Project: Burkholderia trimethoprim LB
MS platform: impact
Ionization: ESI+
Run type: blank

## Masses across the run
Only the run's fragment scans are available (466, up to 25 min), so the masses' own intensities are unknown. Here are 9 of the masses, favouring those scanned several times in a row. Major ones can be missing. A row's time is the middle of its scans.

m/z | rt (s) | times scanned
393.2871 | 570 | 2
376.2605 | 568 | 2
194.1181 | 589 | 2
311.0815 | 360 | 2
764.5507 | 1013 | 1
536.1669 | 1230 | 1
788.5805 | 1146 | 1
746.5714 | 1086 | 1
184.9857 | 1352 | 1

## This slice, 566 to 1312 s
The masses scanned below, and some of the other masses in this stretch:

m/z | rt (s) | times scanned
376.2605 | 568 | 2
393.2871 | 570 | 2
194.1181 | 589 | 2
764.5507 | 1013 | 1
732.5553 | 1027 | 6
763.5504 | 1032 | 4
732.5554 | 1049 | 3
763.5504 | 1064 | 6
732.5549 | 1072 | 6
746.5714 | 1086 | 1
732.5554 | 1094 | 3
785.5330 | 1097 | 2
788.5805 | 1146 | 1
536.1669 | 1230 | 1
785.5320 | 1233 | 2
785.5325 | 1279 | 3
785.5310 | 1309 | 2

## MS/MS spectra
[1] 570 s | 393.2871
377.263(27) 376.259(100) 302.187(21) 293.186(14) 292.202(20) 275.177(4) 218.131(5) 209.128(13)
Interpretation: [M+NH4]+ of C21H33N3O3; a weak lead is CC(C)(C)C(=O)Nc1cc(NC(=O)C(C)(C)C)cc(NC(=O)C(C)(C)C)c1 or something close to it.
Ranked candidates for C21H33N3O3 [M+NH4]+:
- 0.43 CC(C)(C)C(=O)Nc1cc(NC(=O)C(C)(C)C)cc(NC(=O)C(C)(C)C)c1
- 0.05 N-[3,5-bis(2-methylbutanoylamino)phenyl]-2-methylbutanamide, CCC(C)C(=O)Nc1cc(NC(=O)C(C)CC)cc(NC(=O)C(C)CC)c1
- 0.52 none of these
Peaks:
- m/z 209.128 C11H17N2O2+
- m/z 292.202 C16H26N3O2+
- m/z 293.186 C16H25N2O3+
- m/z 302.187 C19H26O3+•
- m/z 376.259 C21H34N3O3+ (loss of NH3)

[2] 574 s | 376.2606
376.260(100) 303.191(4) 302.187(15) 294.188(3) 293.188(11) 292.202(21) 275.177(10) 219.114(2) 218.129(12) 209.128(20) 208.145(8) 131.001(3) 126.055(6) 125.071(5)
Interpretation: Comes out with scan 1, and together they fit one molecule, C21H33N3O3, as [M+NH4]+ there and [M+H]+ here. [M+H]+ of C21H33N3O3, probably CC(C)(C)C(=O)Nc1cc(NC(=O)C(C)(C)C)cc(NC(=O)C(C)(C)C)c1.
Ranked candidates for C21H33N3O3 [M+H]+:
- 0.71 CC(C)(C)C(=O)Nc1cc(NC(=O)C(C)(C)C)cc(NC(=O)C(C)(C)C)c1
- 0.29 none of these
Peaks:
- m/z 125.071 C6H9N2O+
- m/z 126.055 C6H8NO2+
- m/z 208.145 C13H20O2+•
- m/z 209.128 C11H17N2O2+
- m/z 218.129 C12H16N3O+
- m/z 292.202 C16H26N3O2+ (piece *Nc1cc(NC(=O)C(C)(C)C)cc(NC(=O)C(C)(C)C)c1)
- m/z 293.188 C19H23N3+•
- m/z 302.187 C19H26O3+•
- m/z 376.260 C21H34N3O3+ precursor

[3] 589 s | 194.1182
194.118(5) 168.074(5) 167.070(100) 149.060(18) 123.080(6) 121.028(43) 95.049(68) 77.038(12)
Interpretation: The ion is C11H16NO2+.
Peaks:
- m/z 77.038 C6H5+
- m/z 95.049 C6H7O+ (loss of C5H9NO)
- m/z 121.028 C7H5O2+ (loss of C4H11N)
- m/z 123.080 C8H11O+ (loss of C3H5NO)
- m/z 149.060 C9H9O2+ (loss of C2H7N)
- m/z 194.118 C11H16NO2+ precursor

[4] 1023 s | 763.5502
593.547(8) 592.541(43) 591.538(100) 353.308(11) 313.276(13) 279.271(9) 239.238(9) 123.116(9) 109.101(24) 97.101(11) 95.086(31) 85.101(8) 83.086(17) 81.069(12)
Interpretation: The ion is C41H80O10P+.
Peaks:
- m/z 81.069 C6H9+
- m/z 83.086 C6H11+
- m/z 85.101 C6H13+
- m/z 95.086 C7H11+
- m/z 97.101 C7H13+
- m/z 109.101 C8H13+
- m/z 123.116 C9H15+

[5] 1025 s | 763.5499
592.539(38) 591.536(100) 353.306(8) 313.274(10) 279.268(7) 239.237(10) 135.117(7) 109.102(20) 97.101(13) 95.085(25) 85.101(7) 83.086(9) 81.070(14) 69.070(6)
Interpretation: The ion is C41H80O10P+.

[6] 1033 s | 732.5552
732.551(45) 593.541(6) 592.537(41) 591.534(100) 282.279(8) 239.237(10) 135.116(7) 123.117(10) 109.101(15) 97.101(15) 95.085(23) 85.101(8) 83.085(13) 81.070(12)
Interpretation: Lipid: PE 35:1 (C40H78NO8P, [M+H]+). Only the total of carbons and double bonds is known.
Peaks:
- m/z 81.070 C6H9+
- m/z 83.085 C6H11+
- m/z 85.101 C6H13+
- m/z 95.085 C7H11+
- m/z 97.101 C7H13+
- m/z 109.101 C8H13+
- m/z 123.117 C9H15+
- m/z 135.116 C10H15+
- m/z 239.237 C16H31O+
- m/z 282.279 C18H36NO+
- m/z 591.534 C38H71O4+
- m/z 732.551 C40H79NO8P+ precursor

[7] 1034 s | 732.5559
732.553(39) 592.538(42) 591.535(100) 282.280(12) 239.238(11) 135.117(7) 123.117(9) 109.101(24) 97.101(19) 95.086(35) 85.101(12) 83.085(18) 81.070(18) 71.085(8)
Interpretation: Level 3: PE 35:1 | C40H78NO8P | [M+H]+.
Peaks:
- m/z 71.085 C5H11+
- m/z 81.070 C6H9+
- m/z 83.085 C6H11+
- m/z 85.101 C6H13+
- m/z 95.086 C7H11+
- m/z 97.101 C7H13+
- m/z 109.101 C8H13+
- m/z 123.117 C9H15+
- m/z 135.117 C10H15+
- m/z 282.280 C18H36NO+
- m/z 591.535 C38H71O4+
- m/z 732.553 C40H79NO8P+ precursor

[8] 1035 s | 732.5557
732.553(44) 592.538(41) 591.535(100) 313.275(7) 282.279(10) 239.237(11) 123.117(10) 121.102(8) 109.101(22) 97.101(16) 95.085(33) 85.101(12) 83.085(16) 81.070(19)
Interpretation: [M+H]+ of PE 35:1, C40H78NO8P (rule-based lipid annotation).
Peaks:
- m/z 81.070 C6H9+
- m/z 83.085 C6H11+
- m/z 85.101 C6H13+
- m/z 95.085 C7H11+
- m/z 97.101 C7H13+
- m/z 109.101 C8H13+
- m/z 121.102 C9H13+
- m/z 123.117 C9H15+
- m/z 239.237 C16H31O+
- m/z 282.279 C18H36NO+
- m/z 591.535 C38H71O4+
- m/z 732.553 C40H79NO8P+ precursor

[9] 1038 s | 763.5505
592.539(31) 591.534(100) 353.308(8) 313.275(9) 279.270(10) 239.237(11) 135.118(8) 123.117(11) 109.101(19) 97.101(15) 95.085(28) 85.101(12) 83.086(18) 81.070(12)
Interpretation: Likely formula C41H79O10P ([M+H]+, ion C41H80O10P+).
Peaks:
- m/z 81.070 C6H9+
- m/z 83.086 C6H11+
- m/z 85.101 C6H13+
- m/z 95.085 C7H11+
- m/z 97.101 C7H13+
- m/z 109.101 C8H13+
- m/z 123.117 C9H15+
- m/z 239.237 C16H31O+
- m/z 591.534 C38H71O4+

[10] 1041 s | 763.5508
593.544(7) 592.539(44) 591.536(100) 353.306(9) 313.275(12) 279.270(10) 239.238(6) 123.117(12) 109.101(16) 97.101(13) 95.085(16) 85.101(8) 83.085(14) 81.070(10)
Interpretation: Likely formula C41H79O10P ([M+H]+, ion C41H80O10P+).
Peaks:
- m/z 81.070 C6H9+
- m/z 83.085 C6H11+
- m/z 85.101 C6H13+
- m/z 95.085 C7H11+
- m/z 97.101 C7H13+
- m/z 109.101 C8H13+
- m/z 123.117 C9H15+
- m/z 353.306 C22H41O3+
- m/z 591.536 C38H71O4+

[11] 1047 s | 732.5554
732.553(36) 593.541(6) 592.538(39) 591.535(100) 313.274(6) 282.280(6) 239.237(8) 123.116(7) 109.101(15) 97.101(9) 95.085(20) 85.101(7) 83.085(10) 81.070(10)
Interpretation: PE 35:1, C40H78NO8P, [M+H]+; phosphatidylethanolamine by its class-specific fragments.
Peaks:
- m/z 81.070 C6H9+
- m/z 83.085 C6H11+
- m/z 85.101 C6H13+
- m/z 95.085 C7H11+
- m/z 97.101 C7H13+
- m/z 109.101 C8H13+
- m/z 123.116 C9H15+
- m/z 239.237 C16H31O+
- m/z 282.280 C18H36NO+
- m/z 313.274 C19H37O3+
- m/z 591.535 C38H71O4+
- m/z 732.553 C40H79NO8P+ precursor

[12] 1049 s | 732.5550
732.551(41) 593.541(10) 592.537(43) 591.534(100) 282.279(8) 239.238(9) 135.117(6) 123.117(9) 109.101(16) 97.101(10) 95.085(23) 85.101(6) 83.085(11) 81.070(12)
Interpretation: PE 35:1, C40H78NO8P, [M+H]+; phosphatidylethanolamine by its class-specific fragments.
Peaks:
- m/z 81.070 C6H9+
- m/z 83.085 C6H11+
- m/z 85.101 C6H13+
- m/z 95.085 C7H11+
- m/z 97.101 C7H13+
- m/z 109.101 C8H13+
- m/z 123.117 C9H15+
- m/z 135.117 C10H15+
- m/z 239.238 C16H31O+
- m/z 282.279 C18H36NO+
- m/z 591.534 C38H71O4+
- m/z 732.551 C40H79NO8P+ precursor

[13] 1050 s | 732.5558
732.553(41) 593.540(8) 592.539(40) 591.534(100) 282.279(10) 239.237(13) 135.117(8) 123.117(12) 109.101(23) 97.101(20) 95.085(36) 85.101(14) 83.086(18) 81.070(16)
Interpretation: [M+H]+ of PE 35:1, C40H78NO8P (rule-based lipid annotation).
Peaks:
- m/z 81.070 C6H9+
- m/z 83.086 C6H11+
- m/z 85.101 C6H13+
- m/z 95.085 C7H11+
- m/z 97.101 C7H13+
- m/z 109.101 C8H13+
- m/z 123.117 C9H15+
- m/z 135.117 C10H15+
- m/z 239.237 C16H31O+
- m/z 282.279 C18H36NO+
- m/z 591.534 C38H71O4+
- m/z 732.553 C40H79NO8P+ precursor

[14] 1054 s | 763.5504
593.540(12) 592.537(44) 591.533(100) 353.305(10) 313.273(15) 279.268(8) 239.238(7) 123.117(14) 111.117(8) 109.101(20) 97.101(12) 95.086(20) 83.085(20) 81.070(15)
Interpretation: Likely formula C41H79O10P ([M+H]+, ion C41H80O10P+).
Peaks:
- m/z 81.070 C6H9+
- m/z 83.085 C6H11+
- m/z 95.086 C7H11+
- m/z 97.101 C7H13+
- m/z 109.101 C8H13+
- m/z 111.117 C8H15+
- m/z 123.117 C9H15+
- m/z 279.268 C19H35O+
- m/z 313.273 C19H37O3+
- m/z 353.305 C22H41O3+
- m/z 591.533 C38H71O4+

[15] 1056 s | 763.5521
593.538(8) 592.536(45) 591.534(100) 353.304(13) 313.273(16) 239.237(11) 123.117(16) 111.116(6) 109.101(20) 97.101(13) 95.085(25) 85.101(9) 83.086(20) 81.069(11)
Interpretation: Likely formula C41H79O10P ([M+H]+, ion C41H80O10P+).
Peaks:
- m/z 81.069 C6H9+
- m/z 83.086 C6H11+
- m/z 85.101 C6H13+
- m/z 95.085 C7H11+
- m/z 97.101 C7H13+
- m/z 109.101 C8H13+
- m/z 111.116 C8H15+
- m/z 123.117 C9H15+
- m/z 239.237 C16H31O+
- m/z 313.273 C19H37O3+
- m/z 353.304 C22H41O3+
- m/z 591.534 C38H71O4+

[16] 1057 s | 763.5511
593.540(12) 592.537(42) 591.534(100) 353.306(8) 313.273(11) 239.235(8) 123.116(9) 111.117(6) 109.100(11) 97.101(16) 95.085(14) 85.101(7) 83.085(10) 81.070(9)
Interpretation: Likely formula C41H79O10P ([M+H]+, ion C41H80O10P+). Class: Glycerophospholipids.
Peaks:
- m/z 81.070 C6H9+
- m/z 83.085 C6H11+
- m/z 85.101 C6H13+
- m/z 95.085 C7H11+
- m/z 97.101 C7H13+
- m/z 109.100 C8H13+
- m/z 111.117 C8H15+
- m/z 123.116 C9H15+
- m/z 313.273 C19H37O3+
- m/z 591.534 C38H71O4+

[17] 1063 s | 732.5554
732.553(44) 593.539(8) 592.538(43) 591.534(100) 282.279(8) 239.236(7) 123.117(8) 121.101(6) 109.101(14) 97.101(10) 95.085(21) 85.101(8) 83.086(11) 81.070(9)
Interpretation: Level 3: PE 35:1 | C40H78NO8P | [M+H]+.
Peaks:
- m/z 81.070 C6H9+
- m/z 83.086 C6H11+
- m/z 85.101 C6H13+
- m/z 95.085 C7H11+
- m/z 97.101 C7H13+
- m/z 109.101 C8H13+
- m/z 121.101 C9H13+
- m/z 123.117 C9H15+
- m/z 239.236 C16H31O+
- m/z 282.279 C18H36NO+
- m/z 591.534 C38H71O4+
- m/z 732.553 C40H79NO8P+ precursor

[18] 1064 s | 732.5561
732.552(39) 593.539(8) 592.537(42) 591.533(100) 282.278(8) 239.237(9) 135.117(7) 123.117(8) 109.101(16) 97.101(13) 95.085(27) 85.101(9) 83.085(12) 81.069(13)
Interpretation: phosphatidylethanolamine; PE 35:1; C40H78NO8P; [M+H]+.
Peaks:
- m/z 81.069 C6H9+
- m/z 83.085 C6H11+
- m/z 85.101 C6H13+
- m/z 95.085 C7H11+
- m/z 97.101 C7H13+
- m/z 109.101 C8H13+
- m/z 123.117 C9H15+
- m/z 135.117 C10H15+
- m/z 239.237 C16H31O+
- m/z 282.278 C18H36NO+
- m/z 591.533 C38H71O4+
- m/z 732.552 C40H79NO8P+ precursor

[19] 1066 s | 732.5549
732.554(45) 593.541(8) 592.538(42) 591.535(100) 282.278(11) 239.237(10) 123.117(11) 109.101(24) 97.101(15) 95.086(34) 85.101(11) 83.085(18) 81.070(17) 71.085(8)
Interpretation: PE 35:1, C40H78NO8P, [M+H]+; phosphatidylethanolamine by its class-specific fragments.
Peaks:
- m/z 71.085 C5H11+
- m/z 81.070 C6H9+
- m/z 83.085 C6H11+
- m/z 85.101 C6H13+
- m/z 95.086 C7H11+
- m/z 97.101 C7H13+
- m/z 109.101 C8H13+
- m/z 123.117 C9H15+
- m/z 239.237 C16H31O+
- m/z 282.278 C18H36NO+
- m/z 591.535 C38H71O4+
- m/z 732.554 C40H79NO8P+ precursor

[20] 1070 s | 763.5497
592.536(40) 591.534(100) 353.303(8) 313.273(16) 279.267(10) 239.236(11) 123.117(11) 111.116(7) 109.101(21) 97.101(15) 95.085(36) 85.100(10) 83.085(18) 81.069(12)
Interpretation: Likely formula C41H79O10P ([M+H]+, ion C41H80O10P+).
Peaks:
- m/z 81.069 C6H9+
- m/z 83.085 C6H11+
- m/z 85.100 C6H13+
- m/z 95.085 C7H11+
- m/z 97.101 C7H13+
- m/z 109.101 C8H13+
- m/z 111.116 C8H15+
- m/z 123.117 C9H15+
- m/z 239.236 C16H31O+
- m/z 279.267 C19H35O+
- m/z 313.273 C19H37O3+
- m/z 591.534 C38H71O4+

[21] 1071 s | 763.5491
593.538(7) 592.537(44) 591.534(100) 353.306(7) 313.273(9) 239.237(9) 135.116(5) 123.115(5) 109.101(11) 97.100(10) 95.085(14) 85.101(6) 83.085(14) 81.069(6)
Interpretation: Likely formula C41H79O10P ([M+H]+, ion C41H80O10P+). Class: Glycerophospholipids.
Peaks:
- m/z 81.069 C6H9+
- m/z 83.085 C6H11+
- m/z 85.101 C6H13+
- m/z 95.085 C7H11+
- m/z 97.100 C7H13+
- m/z 109.101 C8H13+
- m/z 135.116 C10H15+
- m/z 239.237 C16H31O+
- m/z 313.273 C19H37O3+
- m/z 591.534 C38H71O4+

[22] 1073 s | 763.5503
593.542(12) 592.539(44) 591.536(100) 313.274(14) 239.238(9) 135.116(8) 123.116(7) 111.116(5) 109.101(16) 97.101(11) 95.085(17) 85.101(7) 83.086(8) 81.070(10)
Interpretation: Likely formula C41H79O10P ([M+H]+, ion C41H80O10P+). Class: Glycerophospholipids.
Peaks:
- m/z 81.070 C6H9+
- m/z 83.086 C6H11+
- m/z 85.101 C6H13+
- m/z 95.085 C7H11+
- m/z 97.101 C7H13+
- m/z 109.101 C8H13+
- m/z 111.116 C8H15+
- m/z 123.116 C9H15+
- m/z 135.116 C10H15+
- m/z 313.274 C19H37O3+
- m/z 591.536 C38H71O4+

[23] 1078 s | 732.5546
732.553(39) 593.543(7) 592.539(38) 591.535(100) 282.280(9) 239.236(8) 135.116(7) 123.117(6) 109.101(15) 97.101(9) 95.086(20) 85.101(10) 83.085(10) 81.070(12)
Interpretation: phosphatidylethanolamine; PE 35:1; C40H78NO8P; [M+H]+.
Peaks:
- m/z 81.070 C6H9+
- m/z 83.085 C6H11+
- m/z 85.101 C6H13+
- m/z 95.086 C7H11+
- m/z 97.101 C7H13+
- m/z 109.101 C8H13+
- m/z 123.117 C9H15+
- m/z 135.116 C10H15+
- m/z 239.236 C16H31O+
- m/z 591.535 C38H71O4+
- m/z 732.553 C40H79NO8P+ precursor

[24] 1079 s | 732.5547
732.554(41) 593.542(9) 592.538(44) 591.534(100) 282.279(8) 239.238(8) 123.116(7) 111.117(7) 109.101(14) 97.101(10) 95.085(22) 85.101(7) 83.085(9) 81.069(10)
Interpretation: Lipid: PE 35:1 (C40H78NO8P, [M+H]+).
Peaks:
- m/z 81.069 C6H9+
- m/z 83.085 C6H11+
- m/z 85.101 C6H13+
- m/z 95.085 C7H11+
- m/z 97.101 C7H13+
- m/z 109.101 C8H13+
- m/z 111.117 C8H15+
- m/z 123.116 C9H15+
- m/z 282.279 C18H36NO+
- m/z 591.534 C38H71O4+
- m/z 732.554 C40H79NO8P+ precursor

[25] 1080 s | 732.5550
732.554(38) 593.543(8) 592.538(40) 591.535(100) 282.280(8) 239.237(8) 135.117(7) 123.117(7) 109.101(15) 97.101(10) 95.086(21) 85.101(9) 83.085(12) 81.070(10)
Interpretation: Lipid: PE 35:1 (C40H78NO8P, [M+H]+).
Peaks:
- m/z 81.070 C6H9+
- m/z 83.085 C6H11+
- m/z 85.101 C6H13+
- m/z 95.086 C7H11+
- m/z 97.101 C7H13+
- m/z 109.101 C8H13+
- m/z 123.117 C9H15+
- m/z 135.117 C10H15+
- m/z 239.237 C16H31O+
- m/z 282.280 C18H36NO+
- m/z 591.535 C38H71O4+
- m/z 732.554 C40H79NO8P+ precursor

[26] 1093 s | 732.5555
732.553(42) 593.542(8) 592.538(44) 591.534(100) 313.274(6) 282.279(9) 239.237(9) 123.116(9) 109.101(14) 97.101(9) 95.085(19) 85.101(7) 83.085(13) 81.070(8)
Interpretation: PE 35:1, C40H78NO8P, [M+H]+; phosphatidylethanolamine by its class-specific fragments.
Peaks:
- m/z 81.070 C6H9+
- m/z 83.085 C6H11+
- m/z 85.101 C6H13+
- m/z 95.085 C7H11+
- m/z 97.101 C7H13+
- m/z 109.101 C8H13+
- m/z 123.116 C9H15+
- m/z 239.237 C16H31O+
- m/z 282.279 C18H36NO+
- m/z 313.274 C19H37O3+
- m/z 591.534 C38H71O4+
- m/z 732.553 C40H79NO8P+ precursor

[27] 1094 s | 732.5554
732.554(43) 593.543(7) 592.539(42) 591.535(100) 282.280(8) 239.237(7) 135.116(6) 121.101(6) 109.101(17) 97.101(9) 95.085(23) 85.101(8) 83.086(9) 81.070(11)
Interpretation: Fragments are those of a phosphatidylethanolamine. Mass fits PE 35:1, C40H78NO8P, as [M+H]+.
Peaks:
- m/z 81.070 C6H9+
- m/z 83.086 C6H11+
- m/z 85.101 C6H13+
- m/z 95.085 C7H11+
- m/z 97.101 C7H13+
- m/z 109.101 C8H13+
- m/z 121.101 C9H13+
- m/z 135.116 C10H15+
- m/z 239.237 C16H31O+
- m/z 282.280 C18H36NO+
- m/z 591.535 C38H71O4+
- m/z 732.554 C40H79NO8P+ precursor

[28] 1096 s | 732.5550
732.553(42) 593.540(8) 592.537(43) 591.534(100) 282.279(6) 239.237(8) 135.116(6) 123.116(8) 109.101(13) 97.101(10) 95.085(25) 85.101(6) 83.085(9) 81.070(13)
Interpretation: PE 35:1, C40H78NO8P, [M+H]+; phosphatidylethanolamine by its class-specific fragments.
Peaks:
- m/z 81.070 C6H9+
- m/z 83.085 C6H11+
- m/z 85.101 C6H13+
- m/z 95.085 C7H11+
- m/z 97.101 C7H13+
- m/z 109.101 C8H13+
- m/z 123.116 C9H15+
- m/z 135.116 C10H15+
- m/z 239.237 C16H31O+
- m/z 282.279 C18H36NO+
- m/z 591.534 C38H71O4+
- m/z 732.553 C40H79NO8P+ precursor

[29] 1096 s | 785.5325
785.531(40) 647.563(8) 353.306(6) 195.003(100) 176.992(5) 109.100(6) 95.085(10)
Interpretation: Ion formula probably C41H79NaO10P+.
Peaks:
- m/z 95.085 C7H11+
- m/z 109.100 C8H13+
- m/z 176.992 C3H7NaO5P+
- m/z 195.003 C3H9NaO6P+
- m/z 353.306 C22H41O3+
- m/z 785.531 C41H79NaO10P+ precursor

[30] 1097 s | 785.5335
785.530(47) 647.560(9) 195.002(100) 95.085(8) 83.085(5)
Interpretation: Ion formula probably C41H79NaO10P+.
Peaks:
- m/z 83.085 C6H11+
- m/z 95.085 C7H11+
- m/z 195.002 C3H9NaO6P+
- m/z 785.530 C41H79NaO10P+ precursor

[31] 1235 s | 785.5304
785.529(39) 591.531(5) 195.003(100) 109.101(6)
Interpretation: Ion formula probably C41H79NaO10P+.
Peaks:
- m/z 109.101 C8H13+
- m/z 195.003 C3H9NaO6P+
- m/z 591.531 C36H72NaO4+
- m/z 785.529 C41H79NaO10P+ precursor

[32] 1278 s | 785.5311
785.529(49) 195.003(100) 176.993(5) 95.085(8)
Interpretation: Ion formula probably C41H79NaO10P+.
Peaks:
- m/z 95.085 C7H11+
- m/z 176.993 C3H7NaO5P+
- m/z 195.003 C3H9NaO6P+
- m/z 785.529 C41H79NaO10P+ precursor

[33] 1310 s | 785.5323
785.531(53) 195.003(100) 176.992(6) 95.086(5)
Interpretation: Ion formula probably C41H79NaO10P+.
Peaks:
- m/z 95.086 C7H11+
- m/z 176.992 C3H7NaO5P+
- m/z 195.003 C3H9NaO6P+
- m/z 785.531 C41H79NaO10P+ precursor

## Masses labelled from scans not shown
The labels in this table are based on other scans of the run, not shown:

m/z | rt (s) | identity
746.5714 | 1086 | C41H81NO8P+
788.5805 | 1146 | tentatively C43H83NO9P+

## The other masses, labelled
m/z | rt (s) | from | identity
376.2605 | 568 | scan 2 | likely CC(C)(C)C(=O)Nc1cc(NC(=O)C(C)(C)C)cc(NC(=O)C(C)(C)C)c1, C21H33N3O3 [M+H]+, usually a lab contaminant
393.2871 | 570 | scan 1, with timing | probably [M+NH4]+ of the molecule that gives 376.2605 (C21H33N3O3), usually a lab contaminant
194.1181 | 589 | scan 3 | C11H16NO2+
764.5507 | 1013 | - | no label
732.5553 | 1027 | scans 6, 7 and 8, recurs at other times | PE 35:1, C40H78NO8P [M+H]+ (perhaps background, or a peak's tail)
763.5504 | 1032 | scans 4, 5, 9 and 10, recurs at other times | probably C41H79O10P [M+H]+ (perhaps background, or a peak's tail)
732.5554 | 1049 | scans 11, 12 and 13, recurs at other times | PE 35:1, C40H78NO8P [M+H]+ (perhaps background, or a peak's tail)
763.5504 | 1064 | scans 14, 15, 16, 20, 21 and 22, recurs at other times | probably C41H79O10P [M+H]+ (perhaps background, or a peak's tail)
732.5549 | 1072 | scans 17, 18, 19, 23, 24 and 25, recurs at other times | PE 35:1, C40H78NO8P [M+H]+ (perhaps background, or a peak's tail)
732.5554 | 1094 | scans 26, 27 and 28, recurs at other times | PE 35:1, C40H78NO8P [M+H]+ (perhaps background, or a peak's tail)
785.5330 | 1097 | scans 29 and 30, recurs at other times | tentatively C41H79NaO10P+ (perhaps background, or a peak's tail)
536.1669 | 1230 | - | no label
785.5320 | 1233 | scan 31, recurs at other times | tentatively C41H79NaO10P+ (perhaps background, or a peak's tail)
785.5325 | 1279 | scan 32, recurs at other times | tentatively C41H79NaO10P+ (perhaps background, or a peak's tail)
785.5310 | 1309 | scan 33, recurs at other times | tentatively C41H79NaO10P+ (perhaps background, or a peak's tail)

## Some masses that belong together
- At 568 s, 2 masses probably come from one molecule, likely CC(C)(C)C(=O)Nc1cc(NC(=O)C(C)(C)C)cc(NC(=O)C(C)(C)C)c1 (C21H33N3O3), usually a lab contaminant: 376.2605 [M+H]+ and 393.2871 [M+NH4]+.